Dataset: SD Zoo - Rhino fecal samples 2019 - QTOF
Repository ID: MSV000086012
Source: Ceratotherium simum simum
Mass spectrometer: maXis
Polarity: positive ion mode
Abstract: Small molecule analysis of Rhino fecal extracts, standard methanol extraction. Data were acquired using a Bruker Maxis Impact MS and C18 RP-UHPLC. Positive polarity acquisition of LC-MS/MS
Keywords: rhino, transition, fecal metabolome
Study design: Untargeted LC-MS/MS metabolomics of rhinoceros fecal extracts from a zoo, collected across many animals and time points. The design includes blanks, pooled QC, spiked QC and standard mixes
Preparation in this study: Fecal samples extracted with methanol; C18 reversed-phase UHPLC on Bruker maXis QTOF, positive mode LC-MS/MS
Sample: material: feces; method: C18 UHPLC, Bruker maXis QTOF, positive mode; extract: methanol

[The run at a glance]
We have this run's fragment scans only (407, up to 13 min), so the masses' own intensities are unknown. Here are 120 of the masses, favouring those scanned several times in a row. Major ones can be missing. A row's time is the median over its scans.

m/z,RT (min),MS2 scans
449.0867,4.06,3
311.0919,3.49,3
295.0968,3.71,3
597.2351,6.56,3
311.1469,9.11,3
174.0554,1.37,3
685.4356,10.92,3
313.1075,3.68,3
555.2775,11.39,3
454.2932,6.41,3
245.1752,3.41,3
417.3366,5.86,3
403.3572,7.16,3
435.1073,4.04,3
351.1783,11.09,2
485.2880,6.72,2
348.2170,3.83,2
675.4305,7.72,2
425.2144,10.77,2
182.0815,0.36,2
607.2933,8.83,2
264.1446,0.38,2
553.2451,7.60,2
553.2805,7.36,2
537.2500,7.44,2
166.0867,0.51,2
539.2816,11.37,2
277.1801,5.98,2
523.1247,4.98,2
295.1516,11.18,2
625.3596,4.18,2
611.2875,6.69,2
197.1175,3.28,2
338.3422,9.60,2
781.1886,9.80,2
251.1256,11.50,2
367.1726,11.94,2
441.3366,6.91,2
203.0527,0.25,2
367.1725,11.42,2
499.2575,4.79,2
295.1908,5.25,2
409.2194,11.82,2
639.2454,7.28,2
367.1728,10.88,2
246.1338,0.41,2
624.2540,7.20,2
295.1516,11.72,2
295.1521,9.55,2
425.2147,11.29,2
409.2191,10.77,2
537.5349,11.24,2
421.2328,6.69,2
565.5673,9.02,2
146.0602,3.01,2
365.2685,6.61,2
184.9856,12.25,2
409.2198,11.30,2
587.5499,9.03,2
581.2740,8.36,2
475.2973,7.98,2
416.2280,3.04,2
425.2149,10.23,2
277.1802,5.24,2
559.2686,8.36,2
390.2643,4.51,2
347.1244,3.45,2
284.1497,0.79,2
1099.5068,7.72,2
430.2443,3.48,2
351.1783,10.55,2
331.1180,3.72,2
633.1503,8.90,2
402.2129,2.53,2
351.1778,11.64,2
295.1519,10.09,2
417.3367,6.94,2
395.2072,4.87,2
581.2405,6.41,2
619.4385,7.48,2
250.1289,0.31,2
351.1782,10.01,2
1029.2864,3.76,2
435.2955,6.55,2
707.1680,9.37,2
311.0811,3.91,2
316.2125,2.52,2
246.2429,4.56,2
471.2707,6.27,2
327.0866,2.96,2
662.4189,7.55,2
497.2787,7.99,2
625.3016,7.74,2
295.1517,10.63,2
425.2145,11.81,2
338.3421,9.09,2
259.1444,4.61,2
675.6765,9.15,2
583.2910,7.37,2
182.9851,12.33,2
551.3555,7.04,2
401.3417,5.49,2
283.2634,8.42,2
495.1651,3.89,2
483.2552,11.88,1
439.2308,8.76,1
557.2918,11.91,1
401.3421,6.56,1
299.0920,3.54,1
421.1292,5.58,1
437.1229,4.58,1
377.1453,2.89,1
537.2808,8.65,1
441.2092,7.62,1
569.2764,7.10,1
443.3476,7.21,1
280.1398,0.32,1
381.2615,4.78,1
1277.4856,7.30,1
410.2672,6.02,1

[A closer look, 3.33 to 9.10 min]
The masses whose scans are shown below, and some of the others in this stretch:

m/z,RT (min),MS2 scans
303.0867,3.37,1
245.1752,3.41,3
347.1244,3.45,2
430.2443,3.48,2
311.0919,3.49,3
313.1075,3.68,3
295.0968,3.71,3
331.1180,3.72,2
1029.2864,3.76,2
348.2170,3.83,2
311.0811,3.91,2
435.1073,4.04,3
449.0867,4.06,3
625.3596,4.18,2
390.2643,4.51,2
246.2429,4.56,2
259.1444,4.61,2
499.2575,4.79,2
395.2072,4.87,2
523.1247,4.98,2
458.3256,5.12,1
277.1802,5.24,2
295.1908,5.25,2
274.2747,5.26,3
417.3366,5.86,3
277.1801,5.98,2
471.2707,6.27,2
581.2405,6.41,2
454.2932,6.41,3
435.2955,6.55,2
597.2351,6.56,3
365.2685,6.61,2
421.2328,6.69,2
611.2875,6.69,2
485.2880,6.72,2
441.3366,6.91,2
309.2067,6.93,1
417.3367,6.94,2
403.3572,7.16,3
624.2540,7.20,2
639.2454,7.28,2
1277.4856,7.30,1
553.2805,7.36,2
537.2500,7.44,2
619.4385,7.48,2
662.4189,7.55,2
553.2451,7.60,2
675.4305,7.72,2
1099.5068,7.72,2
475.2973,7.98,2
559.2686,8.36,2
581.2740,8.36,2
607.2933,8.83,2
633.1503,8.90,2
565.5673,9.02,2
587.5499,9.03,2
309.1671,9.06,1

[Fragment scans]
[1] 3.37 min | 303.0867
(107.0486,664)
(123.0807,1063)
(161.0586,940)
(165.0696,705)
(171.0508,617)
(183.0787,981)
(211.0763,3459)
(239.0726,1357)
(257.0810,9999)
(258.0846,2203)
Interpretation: The ion is C16H15O6+. A better scan would help confirm this.
Assigned peaks: 107.0486 C7H7O+; 123.0807 C8H11O+; 165.0696 C13H9+; 211.0763 C14H11O2+ (loss of C2H4O4); 257.0810 C15H13O4+ (loss of CH2O2)

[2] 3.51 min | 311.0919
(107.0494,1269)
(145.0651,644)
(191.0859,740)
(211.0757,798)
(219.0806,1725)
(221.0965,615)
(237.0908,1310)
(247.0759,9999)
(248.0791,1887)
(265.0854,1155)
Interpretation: C18H15O5+; most likely C18H14O5 as [M+H]+. No structure assigned.
Assigned peaks: 107.0494 C7H7O+; 145.0651 C10H9O+; 191.0859 C15H11+; 211.0757 C14H11O2+; 219.0806 C16H11O+ (loss of C2H4O4); 221.0965 C16H13O+ (loss of C2H2O4); 237.0908 C16H13O2+ (loss of C2H2O3); 247.0759 C17H11O2+ (loss of CH2O2 + H2O)

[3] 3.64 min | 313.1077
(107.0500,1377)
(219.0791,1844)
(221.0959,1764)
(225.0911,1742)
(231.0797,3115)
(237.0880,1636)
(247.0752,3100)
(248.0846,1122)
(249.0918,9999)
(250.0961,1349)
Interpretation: C18H17O5+; most likely C18H16O5 as [M+H]+. No structure assigned.
Assigned peaks: 107.0500 C7H7O+; 221.0959 C16H13O+ (loss of C2H4O4); 225.0911 C15H13O2+ (loss of C3H4O3); 247.0752 C17H11O2+; 248.0846 C17H12O2+•; 249.0918 C17H13O2+ (loss of CH2O2 + H2O)

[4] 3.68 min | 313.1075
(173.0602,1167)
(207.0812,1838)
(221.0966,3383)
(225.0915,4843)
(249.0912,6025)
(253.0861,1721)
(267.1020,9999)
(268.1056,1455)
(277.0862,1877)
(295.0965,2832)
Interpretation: The ion is C18H17O5+.
Assigned peaks: 173.0602 C11H9O2+; 207.0812 C15H11O+; 221.0966 C16H13O+ (loss of C2H4O4); 225.0915 C15H13O2+ (loss of C3H4O3); 249.0912 C17H13O2+ (loss of CH2O2 + H2O); 253.0861 C16H13O3+ (loss of C2H4O2); 267.1020 C17H15O3+ (loss of CH2O2); 277.0862 C18H13O3+ (loss of 2 H2O); 295.0965 C18H15O4+ (loss of H2O)

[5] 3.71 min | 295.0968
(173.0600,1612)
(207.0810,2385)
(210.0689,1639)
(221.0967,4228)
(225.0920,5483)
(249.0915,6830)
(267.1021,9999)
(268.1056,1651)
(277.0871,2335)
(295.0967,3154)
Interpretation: Elutes with scan 3, and together they fit one molecule, C18H16O5, as [M+H]+ there and [M+H-H2O]+ here. The ion is then C18H15O4+.
Assigned peaks: 173.0600 C11H9O2+; 207.0810 C15H11O+ (loss of C3H4O3); 210.0689 C14H10O2+•; 221.0967 C16H13O+ (loss of C2H2O3); 225.0920 C15H13O2+ (loss of C3H2O2); 249.0915 C17H13O2+ (loss of CH2O2); 267.1021 C17H15O3+ (loss of CO); 277.0871 C18H13O3+ (loss of H2O); 295.0967 C18H15O4+ (precursor)

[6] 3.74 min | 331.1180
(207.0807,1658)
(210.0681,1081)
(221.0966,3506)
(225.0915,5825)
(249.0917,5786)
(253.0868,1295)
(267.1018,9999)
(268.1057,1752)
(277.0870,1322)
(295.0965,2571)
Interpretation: C18H19O6+; most likely C18H18O6 as [M+H]+. No structure assigned.
Assigned peaks: 207.0807 C15H11O+; 210.0681 C14H10O2+•; 221.0966 C16H13O+; 225.0915 C15H13O2+; 249.0917 C17H13O2+; 253.0868 C16H13O3+ (loss of C2H6O3); 267.1018 C17H15O3+ (loss of CH2O2 + H2O); 277.0870 C18H13O3+ (loss of 3 H2O); 295.0965 C18H15O4+ (loss of 2 H2O)

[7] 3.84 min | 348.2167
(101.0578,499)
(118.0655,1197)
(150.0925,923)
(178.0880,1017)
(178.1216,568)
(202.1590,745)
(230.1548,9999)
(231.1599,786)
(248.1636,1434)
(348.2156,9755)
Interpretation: The ion is C20H30NO4+.
Assigned peaks: 118.0655 C8H8N+; 150.0925 C9H12NO+; 202.1590 C14H20N+; 230.1548 C15H20NO+; 348.2156 C20H30NO4+ (precursor)

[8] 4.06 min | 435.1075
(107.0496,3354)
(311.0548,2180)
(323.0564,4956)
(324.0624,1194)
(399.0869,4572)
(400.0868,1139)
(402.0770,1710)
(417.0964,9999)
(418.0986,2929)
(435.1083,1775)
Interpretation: C24H19O8+; most likely C24H18O8 as [M+H]+. No structure assigned.
Assigned peaks: 107.0496 C7H7O+; 311.0548 C17H11O6+; 323.0564 C18H11O6+; 399.0869 C24H15O6+ (loss of 2 H2O); 417.0964 C24H17O7+ (loss of H2O); 435.1083 C24H19O8+ (precursor)

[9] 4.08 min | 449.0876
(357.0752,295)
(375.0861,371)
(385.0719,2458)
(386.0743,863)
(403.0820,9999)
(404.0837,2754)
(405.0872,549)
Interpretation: C24H17O9+; most likely C24H16O9 as [M+H]+. No structure assigned.
Candidates for C24H16O9 [M+H]+, with the chance of each: CC(C(=O)O)c1c(O)cc2c(c1C(=O)O)C1(OC(=O)c3ccccc31)c1ccc(O)cc1O2 (0.04); 11-O-Demethyl-6-deoxypradinone I, Cc1cc2c(c(O)c1C(=O)O)-c1c(cc3c(c1O)C(=O)c1cc(O)cc(O)c1C3=O)CC2O (0.04); CC(C(=O)O)c1ccc2c(c1C(=O)O)C(=O)OC21c2ccc(O)cc2Oc2cc(O)ccc21 (0.04); none of these (0.88)
Assigned peaks: 385.0719 C23H13O6+ (loss of CH2O2 + H2O); 403.0820 C23H15O7+ (loss of CH2O2)

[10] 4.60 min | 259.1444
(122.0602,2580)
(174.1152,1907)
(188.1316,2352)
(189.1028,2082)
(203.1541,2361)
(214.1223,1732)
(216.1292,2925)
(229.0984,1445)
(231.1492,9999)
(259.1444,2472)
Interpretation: C15H19N2O2+; most likely C15H18N2O2 as [M+H]+. No structure assigned.
Candidates for C15H18N2O2 [M+H]+, with the chance of each: CCC1=C(C)C(=O)NC1=Cc1[nH]c(C=O)c(C)c1C (0.14); none of these (0.86)
Assigned peaks: 122.0602 C7H8NO+; 174.1152 C11H14N2+•; 188.1316 C12H16N2+•; 189.1028 C11H13N2O+ (loss of C4H6O); 203.1541 C13H19N2+ (loss of C2O2); 214.1223 C14H16NO+ (loss of CH3NO); 229.0984 C13H13N2O2+ (loss of C2H6); 231.1492 C14H19N2O+ (loss of CO); 259.1444 C15H19N2O2+ (precursor)

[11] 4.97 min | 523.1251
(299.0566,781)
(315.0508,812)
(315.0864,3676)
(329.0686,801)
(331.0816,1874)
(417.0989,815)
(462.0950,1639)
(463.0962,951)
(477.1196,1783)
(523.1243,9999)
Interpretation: C27H23O11+; most likely C27H22O11 as [M+H]+. No structure assigned.
Assigned peaks: 299.0566 C16H11O6+; 315.0508 C16H11O7+; 315.0864 C17H15O6+; 331.0816 C17H15O7+; 417.0989 C24H17O7+; 462.0950 C25H18O9+•; 477.1196 C26H21O9+ (loss of CH2O2); 523.1243 C27H23O11+ (precursor)

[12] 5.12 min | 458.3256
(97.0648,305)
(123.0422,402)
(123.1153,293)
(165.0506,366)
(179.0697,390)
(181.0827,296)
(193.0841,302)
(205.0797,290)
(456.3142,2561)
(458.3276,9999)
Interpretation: Small ions: 97.0648 C6H9O+.

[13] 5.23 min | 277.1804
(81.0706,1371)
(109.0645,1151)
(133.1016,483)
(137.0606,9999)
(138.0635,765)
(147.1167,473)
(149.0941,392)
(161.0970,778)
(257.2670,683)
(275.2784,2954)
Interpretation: The ion is C17H25O3+.
Assigned peaks: 81.0706 C6H9+; 109.0645 C7H9O+; 133.1016 C10H13+; 137.0606 C8H9O2+; 147.1167 C11H15+; 161.0970 C11H13O+

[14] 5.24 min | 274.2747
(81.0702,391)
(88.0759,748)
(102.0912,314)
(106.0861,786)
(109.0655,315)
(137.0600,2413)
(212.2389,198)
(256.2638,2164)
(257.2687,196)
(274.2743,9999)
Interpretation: The ion is C16H36NO2+.
Assigned peaks: 81.0702 C6H9+; 256.2638 C16H34NO+ (loss of H2O); 274.2743 C16H36NO2+ (precursor)

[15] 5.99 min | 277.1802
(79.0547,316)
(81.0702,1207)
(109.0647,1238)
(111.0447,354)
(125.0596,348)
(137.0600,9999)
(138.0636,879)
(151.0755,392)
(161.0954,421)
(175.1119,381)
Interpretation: The ion is C17H25O3+.
Assigned peaks: 81.0702 C6H9+; 109.0647 C7H9O+; 137.0600 C8H9O2+

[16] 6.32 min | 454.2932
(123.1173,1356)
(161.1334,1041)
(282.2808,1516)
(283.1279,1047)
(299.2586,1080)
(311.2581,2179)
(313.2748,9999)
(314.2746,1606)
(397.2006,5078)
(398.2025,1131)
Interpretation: [M+H]+ of LPE 16:0, C21H44NO7P (rule-based lipid annotation). The spectrum gives chain length, not branching or attachment site.
Assigned peaks: 123.1173 C9H15+; 161.1334 C12H17+; 282.2808 C18H36NO+; 299.2586 C18H35O3+; 311.2581 C19H35O3+; 313.2748 C19H37O3+

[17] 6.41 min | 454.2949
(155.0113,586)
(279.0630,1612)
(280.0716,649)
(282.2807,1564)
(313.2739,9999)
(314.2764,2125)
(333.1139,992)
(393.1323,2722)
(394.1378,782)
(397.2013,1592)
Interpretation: LPE 16:0, C21H44NO7P, [M+H]+; lysophosphatidylethanolamine by its class-specific fragments.
Assigned peaks: 155.0113 C3H8O5P+; 282.2807 C18H36NO+; 313.2739 C19H37O3+

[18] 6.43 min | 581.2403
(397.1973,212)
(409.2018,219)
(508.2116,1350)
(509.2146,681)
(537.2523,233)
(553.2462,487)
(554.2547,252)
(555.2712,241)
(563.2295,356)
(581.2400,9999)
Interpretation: The ion is C33H33N4O6+.
Candidates for C33H32N4O6 [M+H]+, with the chance of each: CCC1=C(C)c2cc3nc(cc4[nH]c(c5c6[nH]c(cc1n2)c(C)c6OC(=O)C5=O)C(CCC(=O)O)C4C)C(C)=C3C1CO1 (in silico) (0.13); CCC1=C(C)c2cc3nc(cc4[nH]c(c5c6[nH]c(cc1n2)c(C)c6C(=O)OC5=O)C(CCC(=O)O)C4C)C(C)=C3C(C)=O (0.06); none of these (0.81)
Assigned peaks: 397.1973 C31H25+; 537.2523 C32H33N4O4+ (loss of CO2); 553.2462 C32H33N4O5+ (loss of CO); 563.2295 C33H31N4O5+ (loss of H2O); 581.2400 C33H33N4O6+ (precursor)

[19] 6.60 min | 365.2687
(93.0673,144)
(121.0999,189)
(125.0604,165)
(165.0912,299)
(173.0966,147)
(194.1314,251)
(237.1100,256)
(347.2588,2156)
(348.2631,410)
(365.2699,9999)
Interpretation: C22H37O4+; most likely C22H36O4 as [M+H]+. No structure assigned.
Assigned peaks: 125.0604 C7H9O2+; 165.0912 C10H13O2+; 173.0966 C12H13O+; 194.1314 C12H18O2+•; 347.2588 C22H35O3+ (loss of H2O); 365.2699 C22H37O4+ (precursor)

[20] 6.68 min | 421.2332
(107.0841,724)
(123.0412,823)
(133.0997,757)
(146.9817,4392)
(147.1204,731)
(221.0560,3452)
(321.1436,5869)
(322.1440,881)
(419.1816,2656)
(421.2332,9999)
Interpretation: C18H39NaO7P+; most likely C18H39O7P as [M+Na]+. No structure assigned. Class: Organic phosphoric acids and derivatives.
Candidates for C18H39O7P [M+Na]+, with the chance of each: Tri(butoxyethyl)phosphate, CCCCOCCOP(=O)(OCCOCCCC)OCCOCCCC (0.16); none of these (0.84)
Assigned peaks: 146.9817 C2H5NaO4P+; 221.0560 C6H15NaO5P+; 321.1436 C12H27NaO6P+; 421.2332 C18H39NaO7P+ (precursor)

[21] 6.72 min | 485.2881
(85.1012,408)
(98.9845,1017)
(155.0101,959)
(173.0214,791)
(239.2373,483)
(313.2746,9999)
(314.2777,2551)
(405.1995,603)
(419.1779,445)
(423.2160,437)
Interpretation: Level 3: C22H45O9P | [M+H]+ | LPG 16:0 or isomer. (lysophosphatidylglycerol).
Assigned peaks: 155.0101 C3H8O5P+; 173.0214 C3H10O6P+; 239.2373 C16H31O+; 313.2746 C19H37O3+

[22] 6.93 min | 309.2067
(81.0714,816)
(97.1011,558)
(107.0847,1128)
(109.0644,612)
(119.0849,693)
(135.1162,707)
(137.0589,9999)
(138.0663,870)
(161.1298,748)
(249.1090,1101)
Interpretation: Best ion formula, uncertain: C18H29O4+. The call may need more than this one scan.

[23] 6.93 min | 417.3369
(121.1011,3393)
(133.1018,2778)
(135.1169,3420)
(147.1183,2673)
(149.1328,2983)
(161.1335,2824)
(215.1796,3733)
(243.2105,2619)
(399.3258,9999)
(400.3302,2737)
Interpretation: The ion is C27H45O3+. Class: Steroids and steroid derivatives.
Assigned peaks: 121.1011 C9H13+; 133.1018 C10H13+; 135.1169 C10H15+; 149.1328 C11H17+; 161.1335 C12H17+; 215.1796 C16H23+; 243.2105 C18H27+; 399.3258 C27H43O2+ (loss of H2O)

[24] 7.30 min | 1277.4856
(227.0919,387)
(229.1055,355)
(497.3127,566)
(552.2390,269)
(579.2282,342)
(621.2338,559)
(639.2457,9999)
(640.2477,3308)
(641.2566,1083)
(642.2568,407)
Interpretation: The ion is C70H69N8O16+. This ion alone may not settle the call. Much of the strong signal is not assigned to this ion.

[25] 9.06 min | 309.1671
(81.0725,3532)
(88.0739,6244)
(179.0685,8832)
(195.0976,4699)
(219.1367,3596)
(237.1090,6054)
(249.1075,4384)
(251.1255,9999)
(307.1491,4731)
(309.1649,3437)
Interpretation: Unassigned.

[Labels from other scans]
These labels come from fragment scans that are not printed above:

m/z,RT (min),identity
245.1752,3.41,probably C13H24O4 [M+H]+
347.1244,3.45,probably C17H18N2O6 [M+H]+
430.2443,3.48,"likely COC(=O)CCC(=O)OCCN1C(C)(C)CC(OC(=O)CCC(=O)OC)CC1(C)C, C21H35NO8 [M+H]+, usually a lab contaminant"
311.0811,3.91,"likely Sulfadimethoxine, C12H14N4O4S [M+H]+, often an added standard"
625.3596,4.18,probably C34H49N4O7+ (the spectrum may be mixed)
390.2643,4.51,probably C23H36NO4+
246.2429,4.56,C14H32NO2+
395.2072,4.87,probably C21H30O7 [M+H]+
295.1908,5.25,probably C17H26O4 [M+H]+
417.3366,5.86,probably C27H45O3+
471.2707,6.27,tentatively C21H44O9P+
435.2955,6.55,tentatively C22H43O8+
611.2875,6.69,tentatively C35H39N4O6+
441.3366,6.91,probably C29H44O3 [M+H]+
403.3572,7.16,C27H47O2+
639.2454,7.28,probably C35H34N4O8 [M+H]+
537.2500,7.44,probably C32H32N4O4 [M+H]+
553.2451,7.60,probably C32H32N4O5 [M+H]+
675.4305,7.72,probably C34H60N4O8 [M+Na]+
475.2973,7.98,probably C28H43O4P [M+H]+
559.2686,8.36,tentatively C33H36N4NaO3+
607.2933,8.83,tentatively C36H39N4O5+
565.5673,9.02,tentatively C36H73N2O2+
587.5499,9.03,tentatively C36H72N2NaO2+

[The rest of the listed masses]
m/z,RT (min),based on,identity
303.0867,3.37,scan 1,probably C16H15O6+
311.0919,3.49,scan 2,probably C18H14O5 [M+H]+
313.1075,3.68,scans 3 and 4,probably C18H16O5 [M+H]+
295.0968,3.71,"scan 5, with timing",probably [M+H-2H2O]+ of the molecule that gives 331.1180 (C18H18O6)
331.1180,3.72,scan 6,probably C18H18O6 [M+H]+
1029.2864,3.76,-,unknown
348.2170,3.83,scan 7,C20H30NO4+
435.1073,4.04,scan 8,probably C24H18O8 [M+H]+
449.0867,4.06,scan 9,probably C24H16O9 [M+H]+
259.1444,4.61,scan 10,probably C15H18N2O2 [M+H]+
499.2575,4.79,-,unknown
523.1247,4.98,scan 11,probably C27H22O11 [M+H]+
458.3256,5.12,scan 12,unknown
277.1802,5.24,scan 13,C17H25O3+
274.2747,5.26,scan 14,C16H36NO2+
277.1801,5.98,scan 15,C17H25O3+
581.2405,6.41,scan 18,C33H33N4O6+
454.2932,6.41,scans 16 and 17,"LPE 16:0, C21H44NO7P [M+H]+"
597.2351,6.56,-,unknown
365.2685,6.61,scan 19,probably C22H36O4 [M+H]+
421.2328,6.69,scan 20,probably C18H39O7P [M+Na]+
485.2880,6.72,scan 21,"tentatively LPG 16:0 or an isomer, C22H45O9P [M+H]+"
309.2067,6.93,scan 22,tentatively C18H29O4+
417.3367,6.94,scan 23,C27H45O3+
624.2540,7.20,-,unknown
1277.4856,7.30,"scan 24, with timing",probably [2M+H]+ of the molecule that gives 639.2454 (C35H34N4O8)
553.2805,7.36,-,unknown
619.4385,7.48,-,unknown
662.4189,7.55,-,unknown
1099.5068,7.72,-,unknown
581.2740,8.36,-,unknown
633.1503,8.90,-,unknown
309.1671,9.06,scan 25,unknown

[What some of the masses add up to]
- At 3.72 min, 2 masses probably come from one molecule, C18H18O6: 331.1180 [M+H]+ and 295.0968 [M+H-2H2O]+.
- At 7.28 min, 2 masses probably come from one molecule, C35H34N4O8: 639.2454 [M+H]+ and 1277.4856 [2M+H]+.